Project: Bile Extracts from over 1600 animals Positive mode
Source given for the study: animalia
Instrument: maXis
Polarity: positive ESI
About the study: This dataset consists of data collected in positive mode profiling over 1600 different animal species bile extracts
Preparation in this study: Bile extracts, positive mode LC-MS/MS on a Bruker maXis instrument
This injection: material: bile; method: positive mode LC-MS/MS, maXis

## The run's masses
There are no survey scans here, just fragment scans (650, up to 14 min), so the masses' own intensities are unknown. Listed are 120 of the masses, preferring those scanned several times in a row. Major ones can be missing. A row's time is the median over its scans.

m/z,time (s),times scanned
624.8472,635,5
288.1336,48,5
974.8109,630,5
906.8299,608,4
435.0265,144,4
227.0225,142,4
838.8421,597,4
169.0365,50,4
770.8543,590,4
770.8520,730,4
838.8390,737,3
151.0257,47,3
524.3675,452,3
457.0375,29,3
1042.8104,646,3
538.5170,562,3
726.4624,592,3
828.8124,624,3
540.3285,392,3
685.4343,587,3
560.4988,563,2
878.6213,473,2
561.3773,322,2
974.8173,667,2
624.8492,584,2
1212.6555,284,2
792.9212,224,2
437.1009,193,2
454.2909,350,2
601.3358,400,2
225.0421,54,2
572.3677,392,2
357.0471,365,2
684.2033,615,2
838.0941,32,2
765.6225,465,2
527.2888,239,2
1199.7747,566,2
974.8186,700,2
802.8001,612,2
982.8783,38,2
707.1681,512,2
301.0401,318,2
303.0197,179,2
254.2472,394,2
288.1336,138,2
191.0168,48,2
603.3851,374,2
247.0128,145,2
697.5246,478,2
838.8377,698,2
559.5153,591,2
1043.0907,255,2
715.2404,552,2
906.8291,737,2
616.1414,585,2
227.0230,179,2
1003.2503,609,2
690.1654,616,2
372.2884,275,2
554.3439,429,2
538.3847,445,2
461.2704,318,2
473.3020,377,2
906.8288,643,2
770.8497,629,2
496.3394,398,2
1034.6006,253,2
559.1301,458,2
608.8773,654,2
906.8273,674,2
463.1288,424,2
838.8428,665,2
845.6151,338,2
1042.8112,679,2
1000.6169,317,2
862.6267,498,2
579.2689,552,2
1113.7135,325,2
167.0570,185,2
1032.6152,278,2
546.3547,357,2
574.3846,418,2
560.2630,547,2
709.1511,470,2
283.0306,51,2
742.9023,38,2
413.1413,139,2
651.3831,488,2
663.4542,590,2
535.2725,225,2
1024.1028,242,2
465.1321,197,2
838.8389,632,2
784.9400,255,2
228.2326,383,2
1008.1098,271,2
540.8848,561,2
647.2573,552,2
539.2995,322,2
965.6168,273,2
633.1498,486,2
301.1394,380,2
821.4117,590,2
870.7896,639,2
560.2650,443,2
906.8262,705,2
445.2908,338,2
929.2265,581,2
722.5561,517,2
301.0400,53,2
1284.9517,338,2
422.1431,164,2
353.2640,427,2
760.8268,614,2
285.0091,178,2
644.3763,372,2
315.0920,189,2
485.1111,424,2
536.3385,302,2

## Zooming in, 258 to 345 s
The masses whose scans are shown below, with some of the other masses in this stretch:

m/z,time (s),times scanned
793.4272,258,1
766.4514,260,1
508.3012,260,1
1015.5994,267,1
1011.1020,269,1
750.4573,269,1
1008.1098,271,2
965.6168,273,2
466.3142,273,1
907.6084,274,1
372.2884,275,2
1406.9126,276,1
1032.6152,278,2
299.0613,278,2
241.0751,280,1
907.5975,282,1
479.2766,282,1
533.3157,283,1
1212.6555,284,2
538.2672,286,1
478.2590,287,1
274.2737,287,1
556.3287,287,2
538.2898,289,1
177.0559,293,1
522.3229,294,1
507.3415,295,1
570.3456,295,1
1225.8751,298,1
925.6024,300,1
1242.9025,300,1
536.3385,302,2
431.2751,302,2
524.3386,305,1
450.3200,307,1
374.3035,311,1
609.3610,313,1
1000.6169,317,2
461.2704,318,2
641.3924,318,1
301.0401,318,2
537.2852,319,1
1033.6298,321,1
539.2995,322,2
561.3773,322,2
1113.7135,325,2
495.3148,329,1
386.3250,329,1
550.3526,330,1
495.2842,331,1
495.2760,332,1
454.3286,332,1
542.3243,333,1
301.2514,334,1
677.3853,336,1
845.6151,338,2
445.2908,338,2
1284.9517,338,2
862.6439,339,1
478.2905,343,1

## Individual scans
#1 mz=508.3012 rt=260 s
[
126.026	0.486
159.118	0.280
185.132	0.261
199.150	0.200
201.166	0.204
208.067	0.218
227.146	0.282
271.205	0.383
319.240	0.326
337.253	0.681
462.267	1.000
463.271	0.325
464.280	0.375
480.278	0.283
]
Fragments with one fitting formula: 159.118 C12H15+. No formula scored well. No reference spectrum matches.

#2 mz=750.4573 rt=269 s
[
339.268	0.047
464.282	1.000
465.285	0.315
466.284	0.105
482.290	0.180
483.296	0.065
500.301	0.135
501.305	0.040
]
Tentative formulas, best first: C44H64NO9+ 0.12. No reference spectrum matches.

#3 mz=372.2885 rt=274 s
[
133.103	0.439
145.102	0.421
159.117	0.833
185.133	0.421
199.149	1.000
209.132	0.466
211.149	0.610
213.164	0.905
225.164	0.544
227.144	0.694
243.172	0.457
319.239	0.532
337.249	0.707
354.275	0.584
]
[M+H-2H2O]+ of C24H41NO4; best candidate, uncertain: CC(CCC(N)=O)C1CCC2C3C(O)CC4CC(O)CCC4(C)C3CC(O)C12C. (p = 0.54).
Assigned peaks: 319.239 C24H31+; 227.144 C16H19O+; 225.164 C17H21+; 213.164 C16H21+; 211.149 C16H19+; 199.149 C15H19+; 185.133 C14H17+; 159.117 C12H15+; 145.102 C11H13+
Ranked candidates for C24H41NO4 [M+H-2H2O]+: CC(CCC(N)=O)C1CCC2C3C(O)CC4CC(O)CCC4(C)C3CC(O)C12C 0.54; none of these 0.46

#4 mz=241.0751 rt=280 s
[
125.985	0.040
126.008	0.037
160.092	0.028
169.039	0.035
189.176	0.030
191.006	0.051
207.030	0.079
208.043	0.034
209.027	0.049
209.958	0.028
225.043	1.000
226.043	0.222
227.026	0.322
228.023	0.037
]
Likely siloxane background ion. (p = 0.95)

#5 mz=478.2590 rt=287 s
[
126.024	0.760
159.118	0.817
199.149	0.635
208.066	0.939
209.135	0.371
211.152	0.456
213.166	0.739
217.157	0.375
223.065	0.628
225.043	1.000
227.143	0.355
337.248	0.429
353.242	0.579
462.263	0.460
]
Best ion formula, uncertain: C26H40NO5S+. (p = 0.87). Likely class: Steroids and steroid derivatives.
Assigned peaks: 227.143 C16H19O+; 223.065 C8H15O5S+; 217.157 C15H21O+; 211.152 C13H23S+; 209.135 C13H21S+; 199.149 C15H19+; 159.118 C12H15+

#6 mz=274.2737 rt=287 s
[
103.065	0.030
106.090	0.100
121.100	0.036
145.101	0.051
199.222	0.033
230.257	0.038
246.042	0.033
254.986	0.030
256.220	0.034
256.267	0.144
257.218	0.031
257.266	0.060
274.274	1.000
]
Ion formula C16H36NO2+; adduct and structure open. This scan alone may not settle the call.

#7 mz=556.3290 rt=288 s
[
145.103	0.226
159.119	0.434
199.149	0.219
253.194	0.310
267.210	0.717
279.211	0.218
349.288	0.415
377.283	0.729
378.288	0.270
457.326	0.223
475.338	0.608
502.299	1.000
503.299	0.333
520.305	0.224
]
Ion C29H50NO7S+, likely [M+H]+ of C29H49NO7S; structure open. (p = 0.74). Likely class: Steroids and steroid derivatives.
Assigned peaks: 520.305 C29H46NO5S+; 502.299 C29H44NO4S+; 475.338 C29H47O5+; 377.283 C27H37O+; 349.288 C26H37+; 279.211 C21H27+; 267.210 C20H27+; 253.194 C19H25+; 199.149 C15H19+; 159.119 C9H19S+
Ranked candidates for C29H49NO7S [M+H]+: CC(=CCCC(C)C1CCC2C3C(O)CC4CC(O)CCC4(C)C3CC(O)C12C)C(=O)NCCS(=O)(=O)O (in silico) 0.12; none of these 0.88

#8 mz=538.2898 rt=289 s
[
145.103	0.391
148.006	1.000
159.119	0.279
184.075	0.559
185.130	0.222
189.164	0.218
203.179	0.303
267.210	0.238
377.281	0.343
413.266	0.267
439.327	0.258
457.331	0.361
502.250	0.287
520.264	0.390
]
No formula scored well. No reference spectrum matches.

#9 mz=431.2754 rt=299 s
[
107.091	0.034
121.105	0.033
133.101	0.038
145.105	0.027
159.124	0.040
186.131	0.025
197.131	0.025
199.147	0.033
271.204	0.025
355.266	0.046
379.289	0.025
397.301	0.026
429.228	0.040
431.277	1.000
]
Ion formula C24H40NaO5+; adduct and structure open. This scan alone may not settle the call.

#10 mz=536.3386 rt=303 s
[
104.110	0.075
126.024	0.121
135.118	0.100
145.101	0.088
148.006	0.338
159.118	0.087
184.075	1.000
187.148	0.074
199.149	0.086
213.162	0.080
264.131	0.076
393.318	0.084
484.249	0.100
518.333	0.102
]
Fragments with one fitting formula: 159.118 C12H15+, 145.101 C11H13+, 135.118 C10H15+. No formula scored well. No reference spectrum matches.

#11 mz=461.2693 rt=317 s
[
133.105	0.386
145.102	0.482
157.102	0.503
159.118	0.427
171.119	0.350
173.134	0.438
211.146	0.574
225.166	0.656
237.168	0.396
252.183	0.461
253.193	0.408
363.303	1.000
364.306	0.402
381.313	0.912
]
Precursor loses SO3 to 381.313. Fragments with one fitting formula: 157.102 C12H13+, 145.102 C11H13+. No formula scored well. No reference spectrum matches.

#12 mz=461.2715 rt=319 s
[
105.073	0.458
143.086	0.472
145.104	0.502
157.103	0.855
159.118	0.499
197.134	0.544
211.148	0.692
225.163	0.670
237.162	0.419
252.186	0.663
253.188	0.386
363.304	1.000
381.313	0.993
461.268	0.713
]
Precursor loses SO3 to 381.313. Fragments with one fitting formula: 159.118 C12H15+, 143.086 C11H11+. Tentative formulas, best first: C27H41O4S+ 0.14. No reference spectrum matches.

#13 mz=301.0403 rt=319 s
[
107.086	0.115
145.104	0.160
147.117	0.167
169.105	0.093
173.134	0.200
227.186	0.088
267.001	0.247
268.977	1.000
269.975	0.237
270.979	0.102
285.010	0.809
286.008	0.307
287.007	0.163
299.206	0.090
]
Likely siloxane background ion. (p = 0.95)

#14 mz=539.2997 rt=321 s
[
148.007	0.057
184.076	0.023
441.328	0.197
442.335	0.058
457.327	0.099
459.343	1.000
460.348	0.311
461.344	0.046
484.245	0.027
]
Ion C27H48NaO7S+, likely [M+Na]+ of C27H48O7S; structure open. (p = 0.84). Likely class: Steroids and steroid derivatives.
Assigned peaks: 459.343 C27H48NaO4+; 457.327 C27H46NaO4+

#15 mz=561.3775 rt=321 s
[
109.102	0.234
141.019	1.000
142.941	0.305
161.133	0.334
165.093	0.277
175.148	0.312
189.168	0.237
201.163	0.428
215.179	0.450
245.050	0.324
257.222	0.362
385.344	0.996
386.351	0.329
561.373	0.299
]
Best ion formula, uncertain: C33H53O7+. (p = 0.53).
Assigned peaks: 561.373 precursor; 385.344 C27H45O+; 215.179 C16H23+; 201.163 C15H21+; 175.148 C13H19+; 161.133 C12H17+; 141.019 C6H5O4+; 109.102 C8H13+

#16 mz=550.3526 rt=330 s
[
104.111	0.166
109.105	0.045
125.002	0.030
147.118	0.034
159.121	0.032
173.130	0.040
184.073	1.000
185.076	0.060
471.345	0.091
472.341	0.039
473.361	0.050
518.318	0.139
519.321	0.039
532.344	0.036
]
Tentatively the lipid PC 19:1 (C27H52NO8P, [M+H]+). (p = 0.70).
Assigned peaks: 184.073 C5H15NO4P+

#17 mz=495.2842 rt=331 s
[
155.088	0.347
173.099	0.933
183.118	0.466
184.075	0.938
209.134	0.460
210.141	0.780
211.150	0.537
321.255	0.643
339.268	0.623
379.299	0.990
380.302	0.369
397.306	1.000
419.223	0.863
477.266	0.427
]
Precursor loses H3PO4 to 397.306. No formula scored well. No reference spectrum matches.

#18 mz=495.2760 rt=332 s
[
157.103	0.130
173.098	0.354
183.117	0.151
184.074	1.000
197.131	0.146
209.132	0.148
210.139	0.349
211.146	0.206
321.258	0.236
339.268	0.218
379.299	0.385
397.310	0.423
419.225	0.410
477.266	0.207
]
Precursor loses H2O to 477.266. No formula scored well. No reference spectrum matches.

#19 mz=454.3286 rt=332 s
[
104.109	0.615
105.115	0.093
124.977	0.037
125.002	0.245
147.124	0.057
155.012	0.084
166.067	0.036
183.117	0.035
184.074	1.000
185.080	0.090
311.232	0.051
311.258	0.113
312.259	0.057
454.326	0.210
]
Probably LPC O-14:0, C22H48NO6P, as [M+H]+. (p = 0.75).
Assigned peaks: 454.326 precursor; 311.258 C19H35O3+; 311.232 C15H36O4P+

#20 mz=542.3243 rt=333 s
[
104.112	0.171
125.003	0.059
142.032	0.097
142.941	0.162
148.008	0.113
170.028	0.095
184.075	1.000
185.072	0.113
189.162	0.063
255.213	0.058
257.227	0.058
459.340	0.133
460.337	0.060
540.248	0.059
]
Tentatively the lipid LPC 20:5 (C28H48NO7P, [M+H]+). (p = 0.64).
Assigned peaks: 257.227 C19H29+; 255.213 C19H27+; 189.162 C14H21+; 184.075 C12H10NO+

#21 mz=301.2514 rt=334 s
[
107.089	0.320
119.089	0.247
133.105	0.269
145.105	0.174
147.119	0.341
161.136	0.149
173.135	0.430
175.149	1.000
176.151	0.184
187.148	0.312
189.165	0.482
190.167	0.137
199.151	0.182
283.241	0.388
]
Ion formula C21H33O+; adduct and structure open. This scan alone may not settle the call. Some main peaks are unassigned, so the spectrum may be mixed.

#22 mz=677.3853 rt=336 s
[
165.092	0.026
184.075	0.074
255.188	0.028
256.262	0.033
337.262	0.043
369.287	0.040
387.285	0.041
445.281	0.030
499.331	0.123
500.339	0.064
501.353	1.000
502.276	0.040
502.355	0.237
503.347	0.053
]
Best ion formula, uncertain: C35H58NaO11+. This ion alone may not settle the call. (p = 0.53).
Assigned peaks: 501.353 C29H50NaO5+; 499.331 C27H47O8+; 387.285 C23H40NaO3+

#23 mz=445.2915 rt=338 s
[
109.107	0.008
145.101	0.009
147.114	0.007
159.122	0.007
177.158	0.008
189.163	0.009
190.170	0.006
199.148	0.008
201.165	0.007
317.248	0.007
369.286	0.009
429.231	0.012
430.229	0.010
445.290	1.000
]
Ion formula C25H42NaO5+; adduct and structure open. This ion alone may not settle the call.

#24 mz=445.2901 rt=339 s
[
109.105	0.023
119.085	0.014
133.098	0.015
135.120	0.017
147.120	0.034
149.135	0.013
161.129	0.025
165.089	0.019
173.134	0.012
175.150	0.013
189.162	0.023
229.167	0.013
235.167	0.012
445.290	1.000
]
Ion formula C25H42NaO5+; adduct and structure open. This ion alone may not settle the call.

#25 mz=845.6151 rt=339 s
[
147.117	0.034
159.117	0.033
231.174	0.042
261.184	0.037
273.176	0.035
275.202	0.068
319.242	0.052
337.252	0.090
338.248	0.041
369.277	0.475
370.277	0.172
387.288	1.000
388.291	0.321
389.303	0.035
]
Ion formula C50H85O10+; adduct and structure open. (p = 0.99). Likely class: Steroids and steroid derivatives.
Assigned peaks: 387.288 C25H39O3+; 369.277 C25H37O2+; 337.252 C24H33O+; 319.242 C24H31+; 275.202 C18H27O2+; 231.174 C16H23O+

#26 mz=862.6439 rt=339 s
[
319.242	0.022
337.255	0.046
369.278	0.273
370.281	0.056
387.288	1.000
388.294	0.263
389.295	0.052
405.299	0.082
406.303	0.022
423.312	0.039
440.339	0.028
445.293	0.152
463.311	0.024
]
Best ion formula, uncertain: C50H88NO10+. This ion alone may not settle the call. (p = 0.54).
Assigned peaks: 405.299 C25H41O4+; 387.288 C25H39O3+; 369.278 C25H37O2+; 337.255 C24H33O+

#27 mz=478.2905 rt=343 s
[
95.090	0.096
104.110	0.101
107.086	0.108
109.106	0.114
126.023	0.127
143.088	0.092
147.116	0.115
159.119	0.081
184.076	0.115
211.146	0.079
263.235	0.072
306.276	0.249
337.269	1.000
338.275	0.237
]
Ion formula C23H45NO7P+; adduct and structure open.

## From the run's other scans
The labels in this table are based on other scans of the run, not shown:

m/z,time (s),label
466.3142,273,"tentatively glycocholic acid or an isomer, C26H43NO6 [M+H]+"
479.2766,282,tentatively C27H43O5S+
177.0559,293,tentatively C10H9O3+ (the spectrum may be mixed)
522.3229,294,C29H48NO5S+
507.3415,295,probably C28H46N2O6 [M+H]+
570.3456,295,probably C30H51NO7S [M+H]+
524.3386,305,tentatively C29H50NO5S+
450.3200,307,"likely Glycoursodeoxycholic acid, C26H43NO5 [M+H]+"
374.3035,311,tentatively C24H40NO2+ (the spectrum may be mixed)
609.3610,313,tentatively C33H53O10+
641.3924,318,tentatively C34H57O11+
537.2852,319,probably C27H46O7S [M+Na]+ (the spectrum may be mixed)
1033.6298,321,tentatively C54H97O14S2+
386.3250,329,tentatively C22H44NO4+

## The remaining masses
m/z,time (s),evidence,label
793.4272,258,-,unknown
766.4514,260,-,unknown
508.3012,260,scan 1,unknown
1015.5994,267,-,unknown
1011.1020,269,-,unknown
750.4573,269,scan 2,unknown
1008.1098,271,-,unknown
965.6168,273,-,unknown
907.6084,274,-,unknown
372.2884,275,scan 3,"tentatively CC(CCC(N)=O)C1CCC2C3C(O)CC4CC(O)CCC4(C)C3CC(O)C12C, C24H41NO4 [M+H-2H2O]+"
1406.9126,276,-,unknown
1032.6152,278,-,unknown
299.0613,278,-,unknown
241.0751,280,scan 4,probably a siloxane background ion
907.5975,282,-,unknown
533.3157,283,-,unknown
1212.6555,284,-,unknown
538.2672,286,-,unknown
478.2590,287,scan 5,tentatively C26H40NO5S+
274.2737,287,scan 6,probably C16H36NO2+
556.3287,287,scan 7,probably C29H49NO7S [M+H]+
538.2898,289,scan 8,unknown
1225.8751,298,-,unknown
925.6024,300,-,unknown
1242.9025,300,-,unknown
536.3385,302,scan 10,unknown
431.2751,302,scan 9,probably C24H40NaO5+
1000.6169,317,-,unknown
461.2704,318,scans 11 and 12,unknown
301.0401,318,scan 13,probably a siloxane background ion
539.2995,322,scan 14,probably C27H48O7S [M+Na]+
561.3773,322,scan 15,tentatively C33H53O7+
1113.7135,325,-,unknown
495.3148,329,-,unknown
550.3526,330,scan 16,"tentatively PC 19:1, C27H52NO8P [M+H]+"
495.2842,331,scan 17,unknown
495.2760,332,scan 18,unknown
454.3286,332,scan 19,"likely LPC O-14:0, C22H48NO6P [M+H]+"
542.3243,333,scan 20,"tentatively LPC 20:5, C28H48NO7P [M+H]+"
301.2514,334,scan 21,probably C21H33O+ (the spectrum may be mixed)
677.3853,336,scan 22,tentatively C35H58NaO11+
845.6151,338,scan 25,C50H85O10+
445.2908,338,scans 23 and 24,probably C25H42NaO5+
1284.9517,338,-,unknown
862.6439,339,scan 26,tentatively C50H88NO10+
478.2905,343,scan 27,probably C23H45NO7P+